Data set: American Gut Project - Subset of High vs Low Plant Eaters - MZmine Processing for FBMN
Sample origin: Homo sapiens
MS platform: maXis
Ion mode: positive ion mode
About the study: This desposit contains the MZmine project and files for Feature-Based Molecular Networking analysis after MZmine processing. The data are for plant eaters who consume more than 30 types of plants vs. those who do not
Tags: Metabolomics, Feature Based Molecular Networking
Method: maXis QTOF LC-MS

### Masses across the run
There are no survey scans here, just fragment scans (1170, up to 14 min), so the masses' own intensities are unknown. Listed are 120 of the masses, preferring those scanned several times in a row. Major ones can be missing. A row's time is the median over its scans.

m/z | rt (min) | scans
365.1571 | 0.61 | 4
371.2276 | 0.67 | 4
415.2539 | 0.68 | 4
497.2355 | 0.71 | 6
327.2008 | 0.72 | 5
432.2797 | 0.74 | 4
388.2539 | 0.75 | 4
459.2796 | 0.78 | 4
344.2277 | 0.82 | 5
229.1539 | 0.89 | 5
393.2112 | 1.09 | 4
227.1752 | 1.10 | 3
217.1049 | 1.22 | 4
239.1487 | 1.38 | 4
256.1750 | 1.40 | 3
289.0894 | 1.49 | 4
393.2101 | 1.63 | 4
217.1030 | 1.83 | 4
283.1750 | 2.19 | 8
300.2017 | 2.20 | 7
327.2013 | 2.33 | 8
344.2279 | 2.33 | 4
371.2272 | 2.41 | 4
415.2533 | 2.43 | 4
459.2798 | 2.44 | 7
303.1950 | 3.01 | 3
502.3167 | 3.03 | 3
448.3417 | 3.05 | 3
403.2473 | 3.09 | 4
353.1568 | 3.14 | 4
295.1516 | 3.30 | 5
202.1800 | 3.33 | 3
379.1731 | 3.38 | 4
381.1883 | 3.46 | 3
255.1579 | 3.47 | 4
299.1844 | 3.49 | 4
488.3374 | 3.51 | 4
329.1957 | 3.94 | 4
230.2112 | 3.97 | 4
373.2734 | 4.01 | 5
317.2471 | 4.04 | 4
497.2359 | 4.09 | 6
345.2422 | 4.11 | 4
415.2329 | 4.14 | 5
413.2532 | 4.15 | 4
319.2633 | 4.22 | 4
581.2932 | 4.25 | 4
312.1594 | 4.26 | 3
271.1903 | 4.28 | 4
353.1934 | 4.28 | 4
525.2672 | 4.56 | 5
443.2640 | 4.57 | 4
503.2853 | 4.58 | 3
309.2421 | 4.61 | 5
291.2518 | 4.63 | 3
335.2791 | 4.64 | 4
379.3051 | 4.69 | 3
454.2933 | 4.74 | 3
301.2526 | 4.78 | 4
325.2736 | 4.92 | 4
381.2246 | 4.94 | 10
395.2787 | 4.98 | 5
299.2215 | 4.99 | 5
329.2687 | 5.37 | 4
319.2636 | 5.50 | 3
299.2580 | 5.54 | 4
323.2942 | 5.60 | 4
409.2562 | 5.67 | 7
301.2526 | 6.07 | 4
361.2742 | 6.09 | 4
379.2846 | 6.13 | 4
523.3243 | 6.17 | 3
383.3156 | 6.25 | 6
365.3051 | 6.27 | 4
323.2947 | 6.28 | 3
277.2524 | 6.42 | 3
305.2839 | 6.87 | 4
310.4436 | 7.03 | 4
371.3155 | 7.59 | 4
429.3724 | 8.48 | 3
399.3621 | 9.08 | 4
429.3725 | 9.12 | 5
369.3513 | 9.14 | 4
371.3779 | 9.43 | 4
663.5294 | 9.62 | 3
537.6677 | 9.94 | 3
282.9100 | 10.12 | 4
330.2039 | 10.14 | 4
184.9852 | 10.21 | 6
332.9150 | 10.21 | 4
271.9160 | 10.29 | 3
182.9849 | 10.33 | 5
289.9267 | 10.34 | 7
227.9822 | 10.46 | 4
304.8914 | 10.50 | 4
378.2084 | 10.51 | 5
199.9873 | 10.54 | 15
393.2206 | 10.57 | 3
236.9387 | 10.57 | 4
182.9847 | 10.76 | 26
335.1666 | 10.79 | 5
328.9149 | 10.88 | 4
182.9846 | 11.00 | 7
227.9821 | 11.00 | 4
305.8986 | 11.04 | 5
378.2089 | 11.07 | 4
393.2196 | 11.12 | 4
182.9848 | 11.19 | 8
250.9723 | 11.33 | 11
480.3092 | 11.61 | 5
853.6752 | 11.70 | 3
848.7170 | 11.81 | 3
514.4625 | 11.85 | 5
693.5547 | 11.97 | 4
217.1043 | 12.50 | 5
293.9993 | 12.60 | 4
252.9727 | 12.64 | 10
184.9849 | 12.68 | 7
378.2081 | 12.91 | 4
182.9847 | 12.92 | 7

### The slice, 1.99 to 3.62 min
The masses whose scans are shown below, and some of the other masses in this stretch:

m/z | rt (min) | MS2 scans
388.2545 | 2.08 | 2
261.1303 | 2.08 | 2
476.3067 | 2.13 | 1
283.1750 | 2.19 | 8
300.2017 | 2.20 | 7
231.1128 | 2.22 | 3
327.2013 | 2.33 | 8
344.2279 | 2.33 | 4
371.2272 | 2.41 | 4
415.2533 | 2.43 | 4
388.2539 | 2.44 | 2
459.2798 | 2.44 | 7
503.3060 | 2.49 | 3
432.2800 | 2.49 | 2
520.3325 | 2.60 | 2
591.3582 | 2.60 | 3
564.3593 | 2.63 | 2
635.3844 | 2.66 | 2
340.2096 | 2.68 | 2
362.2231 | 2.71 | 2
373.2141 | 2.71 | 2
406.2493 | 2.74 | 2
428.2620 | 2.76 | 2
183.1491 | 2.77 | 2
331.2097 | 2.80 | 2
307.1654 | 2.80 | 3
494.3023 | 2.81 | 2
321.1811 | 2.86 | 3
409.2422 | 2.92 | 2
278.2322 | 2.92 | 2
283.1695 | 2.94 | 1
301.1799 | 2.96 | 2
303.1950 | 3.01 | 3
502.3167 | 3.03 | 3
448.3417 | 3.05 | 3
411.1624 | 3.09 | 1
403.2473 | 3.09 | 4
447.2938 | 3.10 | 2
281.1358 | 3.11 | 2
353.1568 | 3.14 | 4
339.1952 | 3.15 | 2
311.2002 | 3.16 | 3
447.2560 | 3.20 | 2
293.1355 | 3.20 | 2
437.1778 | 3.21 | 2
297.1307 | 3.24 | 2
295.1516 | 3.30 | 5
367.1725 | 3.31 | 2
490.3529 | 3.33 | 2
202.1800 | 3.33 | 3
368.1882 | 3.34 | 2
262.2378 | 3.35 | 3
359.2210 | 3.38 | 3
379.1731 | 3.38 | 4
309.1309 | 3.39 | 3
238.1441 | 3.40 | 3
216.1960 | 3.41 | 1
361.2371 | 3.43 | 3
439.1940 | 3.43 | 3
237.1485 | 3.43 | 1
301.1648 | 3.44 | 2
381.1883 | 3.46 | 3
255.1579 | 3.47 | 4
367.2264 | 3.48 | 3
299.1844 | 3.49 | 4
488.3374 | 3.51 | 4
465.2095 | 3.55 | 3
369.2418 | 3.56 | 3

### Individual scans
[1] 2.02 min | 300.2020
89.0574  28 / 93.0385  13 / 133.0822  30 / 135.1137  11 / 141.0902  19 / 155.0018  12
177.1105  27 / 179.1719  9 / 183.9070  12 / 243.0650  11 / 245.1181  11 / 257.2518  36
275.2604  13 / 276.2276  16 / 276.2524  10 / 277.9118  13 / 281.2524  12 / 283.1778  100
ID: Ion formula probably C12H30NO7+. This scan alone may not settle the call. Much of the strong signal is not assigned to this ion.

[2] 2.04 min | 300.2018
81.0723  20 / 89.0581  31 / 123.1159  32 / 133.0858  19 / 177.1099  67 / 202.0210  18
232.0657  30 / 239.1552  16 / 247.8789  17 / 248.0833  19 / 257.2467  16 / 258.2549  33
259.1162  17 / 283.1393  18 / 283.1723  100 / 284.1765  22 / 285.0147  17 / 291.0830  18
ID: Ion formula probably C12H30NO7+. This scan alone may not settle the call. Much of the strong signal is not assigned to this ion.

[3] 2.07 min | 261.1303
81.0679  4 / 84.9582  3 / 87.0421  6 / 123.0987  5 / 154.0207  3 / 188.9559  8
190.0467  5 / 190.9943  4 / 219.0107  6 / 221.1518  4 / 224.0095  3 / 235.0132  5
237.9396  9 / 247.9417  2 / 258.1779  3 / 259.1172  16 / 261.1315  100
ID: The ion is C10H22NaO6+. Another ion of the same compound would help confirm this.

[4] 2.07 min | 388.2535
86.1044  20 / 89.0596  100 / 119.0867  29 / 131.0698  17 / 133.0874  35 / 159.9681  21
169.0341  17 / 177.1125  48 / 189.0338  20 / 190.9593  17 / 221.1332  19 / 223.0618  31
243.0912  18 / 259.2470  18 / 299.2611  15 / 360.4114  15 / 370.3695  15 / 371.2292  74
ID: Ion formula probably C16H38NO9+.

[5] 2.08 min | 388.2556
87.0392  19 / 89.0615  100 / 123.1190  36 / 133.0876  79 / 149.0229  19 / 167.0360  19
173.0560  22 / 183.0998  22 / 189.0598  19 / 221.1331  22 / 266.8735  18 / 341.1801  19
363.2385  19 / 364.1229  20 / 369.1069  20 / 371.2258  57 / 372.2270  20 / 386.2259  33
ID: Ion formula probably C16H38NO9+. This scan alone may not settle the call. Much of the strong signal is not assigned to this ion.

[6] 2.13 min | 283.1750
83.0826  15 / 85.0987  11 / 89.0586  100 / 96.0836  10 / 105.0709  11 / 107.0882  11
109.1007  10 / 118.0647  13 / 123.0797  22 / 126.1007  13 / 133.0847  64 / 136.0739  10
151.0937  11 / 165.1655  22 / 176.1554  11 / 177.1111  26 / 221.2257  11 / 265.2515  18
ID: [M+H]+ of C12H26O7; best candidate, uncertain: Hexaethylene glycol, OCCOCCOCCOCCOCCOCCO. Class: Organooxygen compounds.
Ranked candidates for C12H26O7 [M+H]+:
- 58% Hexaethylene glycol, OCCOCCOCCOCCOCCOCCO
- 42% other
Peaks:
- m/z 177.1111 C8H17O4+ (C4H10O3 lost)
- m/z 133.0847 C6H13O3+ (C6H14O4 lost)
- m/z 123.0797 C8H11O+
- m/z 109.1007 C8H13+
- m/z 89.0586 C4H9O2+ (C8H18O5 lost)

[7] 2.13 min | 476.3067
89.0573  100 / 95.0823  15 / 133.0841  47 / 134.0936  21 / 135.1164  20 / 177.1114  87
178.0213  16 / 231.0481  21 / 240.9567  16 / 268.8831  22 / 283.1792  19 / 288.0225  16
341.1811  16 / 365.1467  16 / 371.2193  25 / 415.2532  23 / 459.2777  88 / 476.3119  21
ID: Ion formula probably C20H46NO11+. Much of the strong signal is not assigned to this ion.

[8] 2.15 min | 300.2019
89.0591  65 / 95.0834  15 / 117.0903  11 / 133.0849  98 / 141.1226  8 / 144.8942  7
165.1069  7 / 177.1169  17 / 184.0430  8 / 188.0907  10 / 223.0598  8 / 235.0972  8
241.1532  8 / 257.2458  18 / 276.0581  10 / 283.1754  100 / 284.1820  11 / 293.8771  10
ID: Comes out with scan 6, and together they fit one molecule, C12H26O7, as [M+H]+ there and [M+NH4]+ here. [M+NH4]+ of C12H26O7; best candidate, uncertain: Hexaethylene glycol, OCCOCCOCCOCCOCCOCCO.
Ranked candidates for C12H26O7 [M+NH4]+:
- 58% Hexaethylene glycol, OCCOCCOCCOCCOCCOCCO
- 42% other
Peaks:
- m/z 283.1754 C12H27O7+ (NH3 lost)
- m/z 133.0849 C6H13O3+
- m/z 117.0903 C6H13O2+
- m/z 89.0591 C4H9O2+

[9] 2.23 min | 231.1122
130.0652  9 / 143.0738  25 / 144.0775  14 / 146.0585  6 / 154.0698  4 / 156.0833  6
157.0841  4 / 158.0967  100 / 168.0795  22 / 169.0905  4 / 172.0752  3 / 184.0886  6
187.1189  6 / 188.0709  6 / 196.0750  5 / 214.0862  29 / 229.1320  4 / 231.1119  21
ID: [M+H]+ of C13H14N2O2; best candidate, uncertain: Tetrahydroharman-3-carboxylic acid, CC1NC(C(=O)O)Cc2c1[nH]c1ccccc21. Class: Harmala alkaloids. This scan alone may not settle the call.
Ranked candidates for C13H14N2O2 [M+H]+:
- 70% Tetrahydroharman-3-carboxylic acid, CC1NC(C(=O)O)Cc2c1[nH]c1ccccc21
- 30% other
Peaks:
- m/z 231.1119 precursor
- m/z 214.0862 C13H12NO2+ (NH3 lost)
- m/z 196.0750 C13H10NO+ (H2O + NH3 lost)
- m/z 188.0709 C11H10NO2+ (C2H5N lost)
- m/z 168.0795 C12H10N+ (CH5NO2 lost)
- m/z 158.0967 C11H12N+ (C2H3NO2 lost)
- m/z 146.0585 C9H8NO+ (C4H7NO lost)
- m/z 130.0652 C9H8N+ (C4H7NO2 lost)

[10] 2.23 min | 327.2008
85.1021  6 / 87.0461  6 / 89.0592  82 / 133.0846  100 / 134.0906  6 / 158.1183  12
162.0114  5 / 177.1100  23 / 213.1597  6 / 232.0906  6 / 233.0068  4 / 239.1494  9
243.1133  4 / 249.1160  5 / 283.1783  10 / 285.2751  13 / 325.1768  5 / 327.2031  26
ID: [M+H]+ of C14H30O8; best candidate, uncertain: heptaethylene glycol, OCCOCCOCCOCCOCCOCCOCCO. This scan alone may not settle the call.
Ranked candidates for C14H30O8 [M+H]+:
- 52% heptaethylene glycol, OCCOCCOCCOCCOCCOCCOCCO
- 48% other
Peaks:
- m/z 327.2031 precursor
- m/z 133.0846 C6H13O3+ (C8H18O5 lost)
- m/z 89.0592 C4H9O2+

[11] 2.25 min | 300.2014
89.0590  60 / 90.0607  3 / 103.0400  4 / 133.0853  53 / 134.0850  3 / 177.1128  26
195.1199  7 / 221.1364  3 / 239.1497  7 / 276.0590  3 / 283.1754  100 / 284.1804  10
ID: Comes out with scan 6, and the two masses fit one molecule, C12H26O7, as [M+H]+ there and [M+NH4]+ here. [M+NH4]+ of C12H26O7; best candidate, uncertain: Hexaethylene glycol, OCCOCCOCCOCCOCCOCCO. Class: Organooxygen compounds.
Ranked candidates for C12H26O7 [M+NH4]+:
- 67% Hexaethylene glycol, OCCOCCOCCOCCOCCOCCO
- 33% other
Peaks:
- m/z 283.1754 C12H27O7+ (NH3 lost)
- m/z 133.0853 C6H13O3+
- m/z 89.0590 C4H9O2+

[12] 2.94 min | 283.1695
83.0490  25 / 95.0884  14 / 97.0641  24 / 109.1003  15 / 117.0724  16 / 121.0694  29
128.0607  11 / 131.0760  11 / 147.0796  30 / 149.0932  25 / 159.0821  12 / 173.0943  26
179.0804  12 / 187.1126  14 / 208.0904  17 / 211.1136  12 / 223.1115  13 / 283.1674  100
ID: C19H23O2+; most likely C19H22O2 as [M+H]+. No structure assigned.

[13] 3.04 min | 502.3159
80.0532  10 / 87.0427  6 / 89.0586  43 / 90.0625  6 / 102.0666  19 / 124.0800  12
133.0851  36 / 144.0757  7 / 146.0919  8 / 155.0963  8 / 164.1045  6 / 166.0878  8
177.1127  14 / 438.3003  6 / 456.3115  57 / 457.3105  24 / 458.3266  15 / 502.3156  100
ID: Ion formula probably C29H44NO6+.
Peaks:
- m/z 502.3156 precursor
- m/z 458.3266 C28H44NO4+ (CO2 lost)
- m/z 456.3115 C28H42NO4+ (CH2O2 lost)
- m/z 438.3003 C28H40NO3+ (CH2O2 + H2O lost)
- m/z 87.0427 C4H7O2+

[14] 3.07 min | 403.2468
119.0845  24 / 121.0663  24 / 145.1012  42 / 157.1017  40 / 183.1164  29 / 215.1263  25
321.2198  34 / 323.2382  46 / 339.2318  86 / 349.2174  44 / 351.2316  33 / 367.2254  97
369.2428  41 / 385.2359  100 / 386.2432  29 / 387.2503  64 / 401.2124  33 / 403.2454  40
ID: Likely Dehydrocholic acid, CC(CCC(=O)O)C1CCC2C3C(=O)CC4CC(=O)CCC4(C)C3CC(=O)C12C or a close isomer (C24H34O5, [M+H]+). Class: Steroids and steroid derivatives.
Ranked candidates for C24H34O5 [M+H]+:
- 27% Dehydrocholic acid, CC(CCC(=O)O)C1CCC2C3C(=O)CC4CC(=O)CCC4(C)C3CC(=O)C12C
- 8% 3,12,15-Trioxo-5beta-cholan-24-oic Acid, CC(CCC(=O)O)C1CC(=O)C2C3CCC4CC(=O)CCC4(C)C3CC(=O)C12C
- 5% CC(CCC(=O)O)C1CCC2C3CC(=O)C4CC(=O)CCC4(C)C3CC(=O)C12C
- 4% CC(CCC(=O)O)C1CCC2C3CCC4=C(O)C(=O)CCC4(C)C3CC(=O)C12C
- 56% other
Peaks:
- m/z 403.2454 precursor
- m/z 386.2432 C24H34O4+•
- m/z 385.2359 C24H33O4+ (H2O lost)
- m/z 367.2254 C24H31O3+ (2 H2O lost)
- m/z 339.2318 C23H31O2+ (CH2O2 + H2O lost)
- m/z 321.2198 C23H29O+
- m/z 215.1263 C11H19O4+ (C13H16O lost)
- m/z 183.1164 C14H15+
- m/z 145.1012 C11H13+
- m/z 119.0845 C9H11+

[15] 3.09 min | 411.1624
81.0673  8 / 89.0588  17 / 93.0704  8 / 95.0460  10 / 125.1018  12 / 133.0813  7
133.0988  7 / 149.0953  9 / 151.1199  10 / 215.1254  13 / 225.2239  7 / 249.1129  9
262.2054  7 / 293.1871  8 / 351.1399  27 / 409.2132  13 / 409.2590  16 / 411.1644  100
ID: Losses from the precursor: C2H4O2 to 351.1399. Fragments with one fitting formula: 89.0588 C4H9O2+. Often a marker: 89.0588 (polyethylene glycol unit); isomers are possible. No formula scored well. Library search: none.

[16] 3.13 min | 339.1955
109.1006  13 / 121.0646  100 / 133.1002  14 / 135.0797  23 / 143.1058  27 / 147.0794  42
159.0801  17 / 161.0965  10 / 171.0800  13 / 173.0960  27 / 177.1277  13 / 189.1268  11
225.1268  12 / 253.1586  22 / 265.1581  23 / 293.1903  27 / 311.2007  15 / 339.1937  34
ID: The ion is C22H27O3+. Class: Steroids and steroid derivatives.
Peaks:
- m/z 339.1937 precursor
- m/z 311.2007 C21H27O2+ (CO lost)
- m/z 293.1903 C21H25O+ (CH2O2 lost)
- m/z 265.1581 C19H21O+ (C3H6O2 lost)
- m/z 253.1586 C18H21O+ (C4H6O2 lost)
- m/z 225.1268 C16H17O+ (C6H10O2 lost)
- m/z 189.1268 C13H17O+ (C9H10O2 lost)
- m/z 177.1277 C12H17O+ (C10H10O2 lost)
- m/z 173.0960 C12H13O+ (C10H14O2 lost)
- m/z 171.0800 C12H11O+ (C10H16O2 lost)
- m/z 159.0801 C11H11O+ (C11H16O2 lost)
- m/z 147.0794 C10H11O+ (C12H16O2 lost)
- m/z 143.1058 C8H15O2+ (C14H12O lost)
- m/z 135.0797 C9H11O+
- m/z 133.1002 C10H13+
- m/z 121.0646 C8H9O+
- m/z 109.1006 C8H13+

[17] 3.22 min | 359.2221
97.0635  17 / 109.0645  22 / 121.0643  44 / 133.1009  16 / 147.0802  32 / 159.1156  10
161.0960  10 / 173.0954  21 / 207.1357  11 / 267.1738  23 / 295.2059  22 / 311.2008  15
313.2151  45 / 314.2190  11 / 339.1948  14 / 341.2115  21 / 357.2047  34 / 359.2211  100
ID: The ion is C22H31O4+. Class: Steroids and steroid derivatives.
Peaks:
- m/z 359.2211 precursor
- m/z 341.2115 C22H29O3+ (H2O lost)
- m/z 313.2151 C21H29O2+ (CH2O2 lost)
- m/z 311.2008 C21H27O2+ (CH4O2 lost)
- m/z 295.2059 C21H27O+ (CH2O2 + H2O lost)
- m/z 267.1738 C19H23O+ (C3H8O3 lost)
- m/z 173.0954 C12H13O+ (C10H18O3 lost)
- m/z 161.0960 C11H13O+ (C11H18O3 lost)
- m/z 159.1156 C12H15+
- m/z 147.0802 C10H11O+
- m/z 133.1009 C10H13+
- m/z 121.0643 C8H9O+
- m/z 109.0645 C7H9O+
- m/z 97.0635 C6H9O+

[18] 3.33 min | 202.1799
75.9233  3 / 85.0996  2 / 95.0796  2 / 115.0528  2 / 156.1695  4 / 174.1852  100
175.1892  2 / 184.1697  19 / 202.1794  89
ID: C11H24NO2+; most likely C11H23NO2 as [M+H]+. No structure assigned.
Ranked candidates for C11H23NO2 [M+H]+:
- 18% CCCCCCCCN(C=O)CCO (in silico)
- 82% other
Peaks:
- m/z 202.1794 precursor
- m/z 184.1697 C11H22NO+ (H2O lost)
- m/z 174.1852 C10H24NO+ (CO lost)

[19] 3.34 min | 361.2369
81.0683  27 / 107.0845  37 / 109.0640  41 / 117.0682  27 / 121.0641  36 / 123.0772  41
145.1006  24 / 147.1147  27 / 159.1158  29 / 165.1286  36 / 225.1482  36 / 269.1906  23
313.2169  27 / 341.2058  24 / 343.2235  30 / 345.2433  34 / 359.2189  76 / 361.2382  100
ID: C22H33O4+; most likely C22H32O4 as [M+H]+. No structure assigned.

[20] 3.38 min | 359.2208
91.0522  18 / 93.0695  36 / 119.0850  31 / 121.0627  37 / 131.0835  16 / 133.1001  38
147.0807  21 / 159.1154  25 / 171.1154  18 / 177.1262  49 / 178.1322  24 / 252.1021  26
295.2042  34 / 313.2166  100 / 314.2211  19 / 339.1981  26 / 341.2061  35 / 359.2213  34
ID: C22H31O4+; most likely C22H30O4 as [M+H]+. No structure assigned.
Ranked candidates for C22H30O4 [M+H]+:
- 10% 3-hydroxy-9-oxo-9,10-seco-23,24-bisnor-1,3,5-cholatrienoate, Cc1ccc(O)cc1CCC1C(=O)CCC2(C)C(C(C)C(=O)O)CCC12
- 7% CC(=O)C1CCC2C3CCC4=CC(=O)CCC4(C)C3C(OC=O)CC12C
- 3% Tetrahydrocannabinolic acid, CCCCCC1=CC(O)=C2C3C=C(C)C=CC3C(C)(C)OC2(C(=O)O)C1
- 80% other
Peaks:
- m/z 359.2213 precursor
- m/z 313.2166 C21H29O2+ (CH2O2 lost)
- m/z 295.2042 C21H27O+ (CH2O2 + H2O lost)
- m/z 177.1262 C12H17O+ (C10H14O3 lost)
- m/z 171.1154 C13H15+ (C9H16O4 lost)
- m/z 159.1154 C12H15+
- m/z 147.0807 C10H11O+
- m/z 133.1001 C10H13+
- m/z 119.0850 C9H11+
- m/z 93.0695 C7H9+

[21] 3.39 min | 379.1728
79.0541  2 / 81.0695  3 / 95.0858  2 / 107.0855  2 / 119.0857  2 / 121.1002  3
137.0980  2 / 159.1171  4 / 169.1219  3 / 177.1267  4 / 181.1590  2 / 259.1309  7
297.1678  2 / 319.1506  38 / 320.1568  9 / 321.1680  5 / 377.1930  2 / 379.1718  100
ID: C18H28NaO7+; most likely C18H28O7 as [M+Na]+. No structure assigned.
Peaks:
- m/z 379.1718 precursor
- m/z 321.1680 C18H25O5+
- m/z 319.1506 C16H24NaO5+ (C2H4O2 lost)
- m/z 297.1678 C16H25O5+ (C2H3NaO2 lost)
- m/z 177.1267 C12H17O+
- m/z 169.1219 C10H17O2+
- m/z 159.1171 C12H15+
- m/z 121.1002 C9H13+
- m/z 119.0857 C9H11+
- m/z 107.0855 C8H11+
- m/z 95.0858 C7H11+
- m/z 81.0695 C6H9+
- m/z 79.0541 C6H7+

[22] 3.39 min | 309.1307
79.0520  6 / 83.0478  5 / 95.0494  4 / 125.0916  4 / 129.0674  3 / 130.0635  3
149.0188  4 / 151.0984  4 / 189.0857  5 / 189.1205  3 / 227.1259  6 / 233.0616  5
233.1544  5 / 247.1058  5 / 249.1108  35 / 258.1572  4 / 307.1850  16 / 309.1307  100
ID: Ion formula probably C14H22NaO6+.
Peaks:
- m/z 309.1307 precursor
- m/z 249.1108 C14H17O4+
- m/z 227.1259 C12H19O4+ (C2H3NaO2 lost)
- m/z 95.0494 C6H7O+
- m/z 83.0478 C5H7O+

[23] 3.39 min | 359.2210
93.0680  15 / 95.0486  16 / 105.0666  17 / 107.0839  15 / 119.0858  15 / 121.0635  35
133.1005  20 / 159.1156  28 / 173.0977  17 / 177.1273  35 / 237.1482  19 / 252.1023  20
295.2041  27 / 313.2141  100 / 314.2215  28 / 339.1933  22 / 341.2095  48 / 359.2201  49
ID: The ion is C22H31O4+.
Peaks:
- m/z 359.2201 precursor
- m/z 341.2095 C22H29O3+ (H2O lost)
- m/z 314.2215 C21H30O2+•
- m/z 313.2141 C21H29O2+ (CH2O2 lost)
- m/z 295.2041 C21H27O+ (CH2O2 + H2O lost)
- m/z 237.1482 C14H21O3+ (C8H10O lost)
- m/z 177.1273 C12H17O+ (C10H14O3 lost)
- m/z 159.1156 C12H15+
- m/z 133.1005 C10H13+
- m/z 121.0635 C8H9O+
- m/z 119.0858 C9H11+
- m/z 95.0486 C6H7O+

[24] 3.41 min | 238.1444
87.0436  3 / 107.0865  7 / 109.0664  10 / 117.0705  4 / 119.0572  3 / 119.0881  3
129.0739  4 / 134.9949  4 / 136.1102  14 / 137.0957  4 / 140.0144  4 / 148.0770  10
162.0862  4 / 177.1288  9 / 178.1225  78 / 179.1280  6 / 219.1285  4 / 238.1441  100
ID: C13H20NO3+; most likely C13H19NO3 as [M+H]+. No structure assigned. This scan alone may not settle the call.
Peaks:
- m/z 238.1441 precursor
- m/z 178.1225 C11H16NO+ (C2H4O2 lost)
- m/z 137.0957 C9H13O+ (C4H7NO2 lost)
- m/z 87.0436 C4H7O2+ (C9H13NO lost)

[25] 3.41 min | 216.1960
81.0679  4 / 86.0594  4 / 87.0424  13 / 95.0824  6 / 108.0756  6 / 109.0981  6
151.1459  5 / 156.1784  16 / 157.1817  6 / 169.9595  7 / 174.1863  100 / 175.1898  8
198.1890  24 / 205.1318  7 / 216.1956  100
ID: The ion is C12H26NO2+. This scan alone may not settle the call.

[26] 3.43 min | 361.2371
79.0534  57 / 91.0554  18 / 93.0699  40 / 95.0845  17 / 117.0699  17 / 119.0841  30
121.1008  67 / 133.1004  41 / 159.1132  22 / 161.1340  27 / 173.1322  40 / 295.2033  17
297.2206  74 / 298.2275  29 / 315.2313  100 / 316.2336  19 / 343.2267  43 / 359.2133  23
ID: C22H33O4+; most likely C22H32O4 as [M+H]+. No structure assigned.
Peaks:
- m/z 343.2267 C22H31O3+ (H2O lost)
- m/z 315.2313 C21H31O2+ (CH2O2 lost)
- m/z 298.2275 C21H30O+•
- m/z 297.2206 C21H29O+ (CH2O2 + H2O lost)
- m/z 295.2033 C21H27O+
- m/z 173.1322 C13H17+ (C9H16O4 lost)
- m/z 133.1004 C10H13+
- m/z 121.1008 C9H13+
- m/z 119.0841 C9H11+
- m/z 117.0699 C9H9+
- m/z 95.0845 C7H11+
- m/z 93.0699 C7H9+
- m/z 79.0534 C6H7+

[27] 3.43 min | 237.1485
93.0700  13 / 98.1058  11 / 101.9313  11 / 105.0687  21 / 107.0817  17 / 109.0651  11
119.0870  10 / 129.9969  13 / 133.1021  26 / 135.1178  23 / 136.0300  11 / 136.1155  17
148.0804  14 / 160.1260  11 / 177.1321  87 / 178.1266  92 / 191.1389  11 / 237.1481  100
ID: Ion formula probably C14H21O3+. Much of the strong signal is not assigned to this ion.

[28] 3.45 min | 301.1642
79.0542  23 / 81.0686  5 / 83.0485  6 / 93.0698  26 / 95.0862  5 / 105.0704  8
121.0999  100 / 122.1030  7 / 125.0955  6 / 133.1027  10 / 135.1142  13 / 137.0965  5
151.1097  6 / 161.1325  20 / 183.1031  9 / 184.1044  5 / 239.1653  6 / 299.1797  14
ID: C15H25O6+; most likely C15H24O6 as [M+H]+. No structure assigned.
Peaks:
- m/z 161.1325 C12H17+ (C3H8O6 lost)
- m/z 137.0965 C9H13O+ (C6H12O5 lost)
- m/z 125.0955 C8H13O+ (C7H12O5 lost)
- m/z 121.0999 C9H13+ (C6H12O6 lost)
- m/z 93.0698 C7H9+
- m/z 83.0485 C5H7O+
- m/z 81.0686 C6H9+
- m/z 79.0542 C6H7+

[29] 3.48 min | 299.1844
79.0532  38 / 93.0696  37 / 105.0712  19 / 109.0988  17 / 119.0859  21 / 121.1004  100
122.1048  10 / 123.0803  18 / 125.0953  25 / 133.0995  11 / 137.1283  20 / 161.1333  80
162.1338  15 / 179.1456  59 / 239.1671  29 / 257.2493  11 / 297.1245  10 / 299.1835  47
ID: Ion formula probably C16H27O5+.

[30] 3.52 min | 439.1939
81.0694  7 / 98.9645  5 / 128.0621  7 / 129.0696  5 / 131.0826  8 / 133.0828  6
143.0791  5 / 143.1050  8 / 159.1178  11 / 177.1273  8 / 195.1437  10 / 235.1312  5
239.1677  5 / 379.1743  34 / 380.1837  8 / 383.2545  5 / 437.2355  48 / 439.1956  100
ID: Fragments with one fitting formula: 129.0696 C10H9+, 81.0694 C6H9+. No formula scored well. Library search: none.

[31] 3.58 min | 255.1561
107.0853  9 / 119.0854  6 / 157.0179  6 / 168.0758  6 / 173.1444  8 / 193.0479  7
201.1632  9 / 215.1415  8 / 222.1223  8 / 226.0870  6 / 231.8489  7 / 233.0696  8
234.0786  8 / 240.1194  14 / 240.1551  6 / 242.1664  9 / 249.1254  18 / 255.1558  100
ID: Fragments with one fitting formula: 168.0758 C7H10N3O2+. No formula scored well. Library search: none.

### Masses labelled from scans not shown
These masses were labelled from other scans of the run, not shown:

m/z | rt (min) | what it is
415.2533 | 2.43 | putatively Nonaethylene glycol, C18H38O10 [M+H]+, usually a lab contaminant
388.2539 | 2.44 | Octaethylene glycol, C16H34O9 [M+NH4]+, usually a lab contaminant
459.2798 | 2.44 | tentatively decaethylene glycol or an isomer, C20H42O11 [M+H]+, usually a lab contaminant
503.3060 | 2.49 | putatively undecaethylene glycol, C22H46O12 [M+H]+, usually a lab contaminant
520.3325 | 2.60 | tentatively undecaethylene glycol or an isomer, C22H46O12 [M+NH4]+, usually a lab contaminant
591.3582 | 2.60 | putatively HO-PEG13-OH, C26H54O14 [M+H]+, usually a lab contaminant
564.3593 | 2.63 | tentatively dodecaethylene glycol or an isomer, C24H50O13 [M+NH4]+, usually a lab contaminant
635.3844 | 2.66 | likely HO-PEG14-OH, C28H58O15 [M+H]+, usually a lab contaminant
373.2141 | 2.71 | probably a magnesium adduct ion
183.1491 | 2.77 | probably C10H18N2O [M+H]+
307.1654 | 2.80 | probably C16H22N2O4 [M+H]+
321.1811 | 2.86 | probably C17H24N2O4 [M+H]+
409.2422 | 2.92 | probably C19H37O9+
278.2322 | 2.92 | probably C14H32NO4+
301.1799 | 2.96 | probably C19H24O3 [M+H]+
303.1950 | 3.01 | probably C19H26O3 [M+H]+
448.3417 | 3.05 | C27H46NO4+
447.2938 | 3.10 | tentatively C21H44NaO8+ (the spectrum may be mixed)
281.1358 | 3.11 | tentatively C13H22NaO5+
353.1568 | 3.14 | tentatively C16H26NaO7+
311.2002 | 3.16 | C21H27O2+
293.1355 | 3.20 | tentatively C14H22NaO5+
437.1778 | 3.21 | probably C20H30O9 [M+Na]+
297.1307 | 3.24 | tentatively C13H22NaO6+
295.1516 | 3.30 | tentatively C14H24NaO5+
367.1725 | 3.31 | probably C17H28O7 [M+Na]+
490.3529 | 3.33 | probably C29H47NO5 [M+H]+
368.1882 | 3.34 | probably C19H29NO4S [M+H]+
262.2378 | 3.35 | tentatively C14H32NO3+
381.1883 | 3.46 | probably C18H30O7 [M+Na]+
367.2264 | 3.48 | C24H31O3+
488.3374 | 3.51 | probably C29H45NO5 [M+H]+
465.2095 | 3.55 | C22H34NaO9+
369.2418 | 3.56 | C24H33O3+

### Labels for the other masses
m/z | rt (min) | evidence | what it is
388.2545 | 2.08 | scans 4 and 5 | tentatively C16H38NO9+, in a PEG-type series, so probably a contaminant
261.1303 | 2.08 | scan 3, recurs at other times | probably C10H22NaO6+ (perhaps background, or a peak's tail)
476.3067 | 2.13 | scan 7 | tentatively C20H46NO11+ (the spectrum may be mixed), in a PEG-type series, so probably a contaminant
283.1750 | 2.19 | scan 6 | tentatively Hexaethylene glycol, C12H26O7 [M+H]+, usually a lab contaminant
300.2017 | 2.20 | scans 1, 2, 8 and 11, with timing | probably [M+NH4]+ of the molecule that gives 283.1750 (tentatively Hexaethylene glycol), usually a lab contaminant
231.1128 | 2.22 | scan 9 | tentatively Tetrahydroharman-3-carboxylic acid, C13H14N2O2 [M+H]+
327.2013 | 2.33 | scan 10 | tentatively heptaethylene glycol, C14H30O8 [M+H]+, usually a lab contaminant
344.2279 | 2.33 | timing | probably [M+NH4]+ of the molecule that gives 327.2013 (tentatively heptaethylene glycol), usually a lab contaminant
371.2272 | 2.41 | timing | probably [M+H]+ of the molecule that gives 388.2539 (Octaethylene glycol), usually a lab contaminant
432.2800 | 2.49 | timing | probably [M+NH4]+ of the molecule that gives 415.2533 (putatively Nonaethylene glycol), usually a lab contaminant
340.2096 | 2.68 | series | likely a PEG-type polymer or detergent, one of a series with steps of C2H4O
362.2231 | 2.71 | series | likely a PEG-type polymer or detergent, one of a series with steps of C2H4O
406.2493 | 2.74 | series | likely a PEG-type polymer or detergent, one of a series with steps of C2H4O
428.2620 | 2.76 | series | likely a PEG-type polymer or detergent, one of a series with steps of C2H4O
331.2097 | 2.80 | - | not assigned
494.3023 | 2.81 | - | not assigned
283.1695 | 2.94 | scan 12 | probably C19H22O2 [M+H]+
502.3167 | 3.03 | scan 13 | tentatively C29H44NO6+
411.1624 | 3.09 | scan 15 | not assigned
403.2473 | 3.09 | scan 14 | likely Dehydrocholic acid or an isomer, C24H34O5 [M+H]+
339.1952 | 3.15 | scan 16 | C22H27O3+
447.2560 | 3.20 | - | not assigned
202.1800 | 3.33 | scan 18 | probably C11H23NO2 [M+H]+
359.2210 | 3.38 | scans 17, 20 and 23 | probably C22H30O4 [M+H]+
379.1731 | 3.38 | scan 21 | probably C18H28O7 [M+Na]+
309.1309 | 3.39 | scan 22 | tentatively C14H22NaO6+
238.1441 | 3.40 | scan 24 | probably C13H19NO3 [M+H]+
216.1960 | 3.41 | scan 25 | probably C12H26NO2+
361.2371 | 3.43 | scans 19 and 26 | probably C22H32O4 [M+H]+
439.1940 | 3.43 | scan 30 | not assigned
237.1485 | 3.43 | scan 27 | tentatively C14H21O3+ (the spectrum may be mixed)
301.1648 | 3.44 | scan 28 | probably C15H24O6 [M+H]+
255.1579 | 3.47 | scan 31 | not assigned
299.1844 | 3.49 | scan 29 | tentatively C16H27O5+

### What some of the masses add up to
- At 2.19 min, 2 masses probably come from one molecule, tentatively Hexaethylene glycol (C12H26O7), usually a lab contaminant: 283.1750 [M+H]+ and 300.2017 [M+NH4]+.
- At 2.33 min, 2 masses probably come from one molecule, tentatively heptaethylene glycol (C14H30O8), usually a lab contaminant: 327.2013 [M+H]+ and 344.2279 [M+NH4]+.
- At 2.43 min, 2 masses probably come from one molecule, putatively Nonaethylene glycol (C18H38O10), usually a lab contaminant: 415.2533 [M+H]+ and 432.2800 [M+NH4]+.
- At 2.44 min, 2 masses probably come from one molecule, Octaethylene glycol (C16H34O9), usually a lab contaminant: 388.2539 [M+NH4]+ and 371.2272 [M+H]+.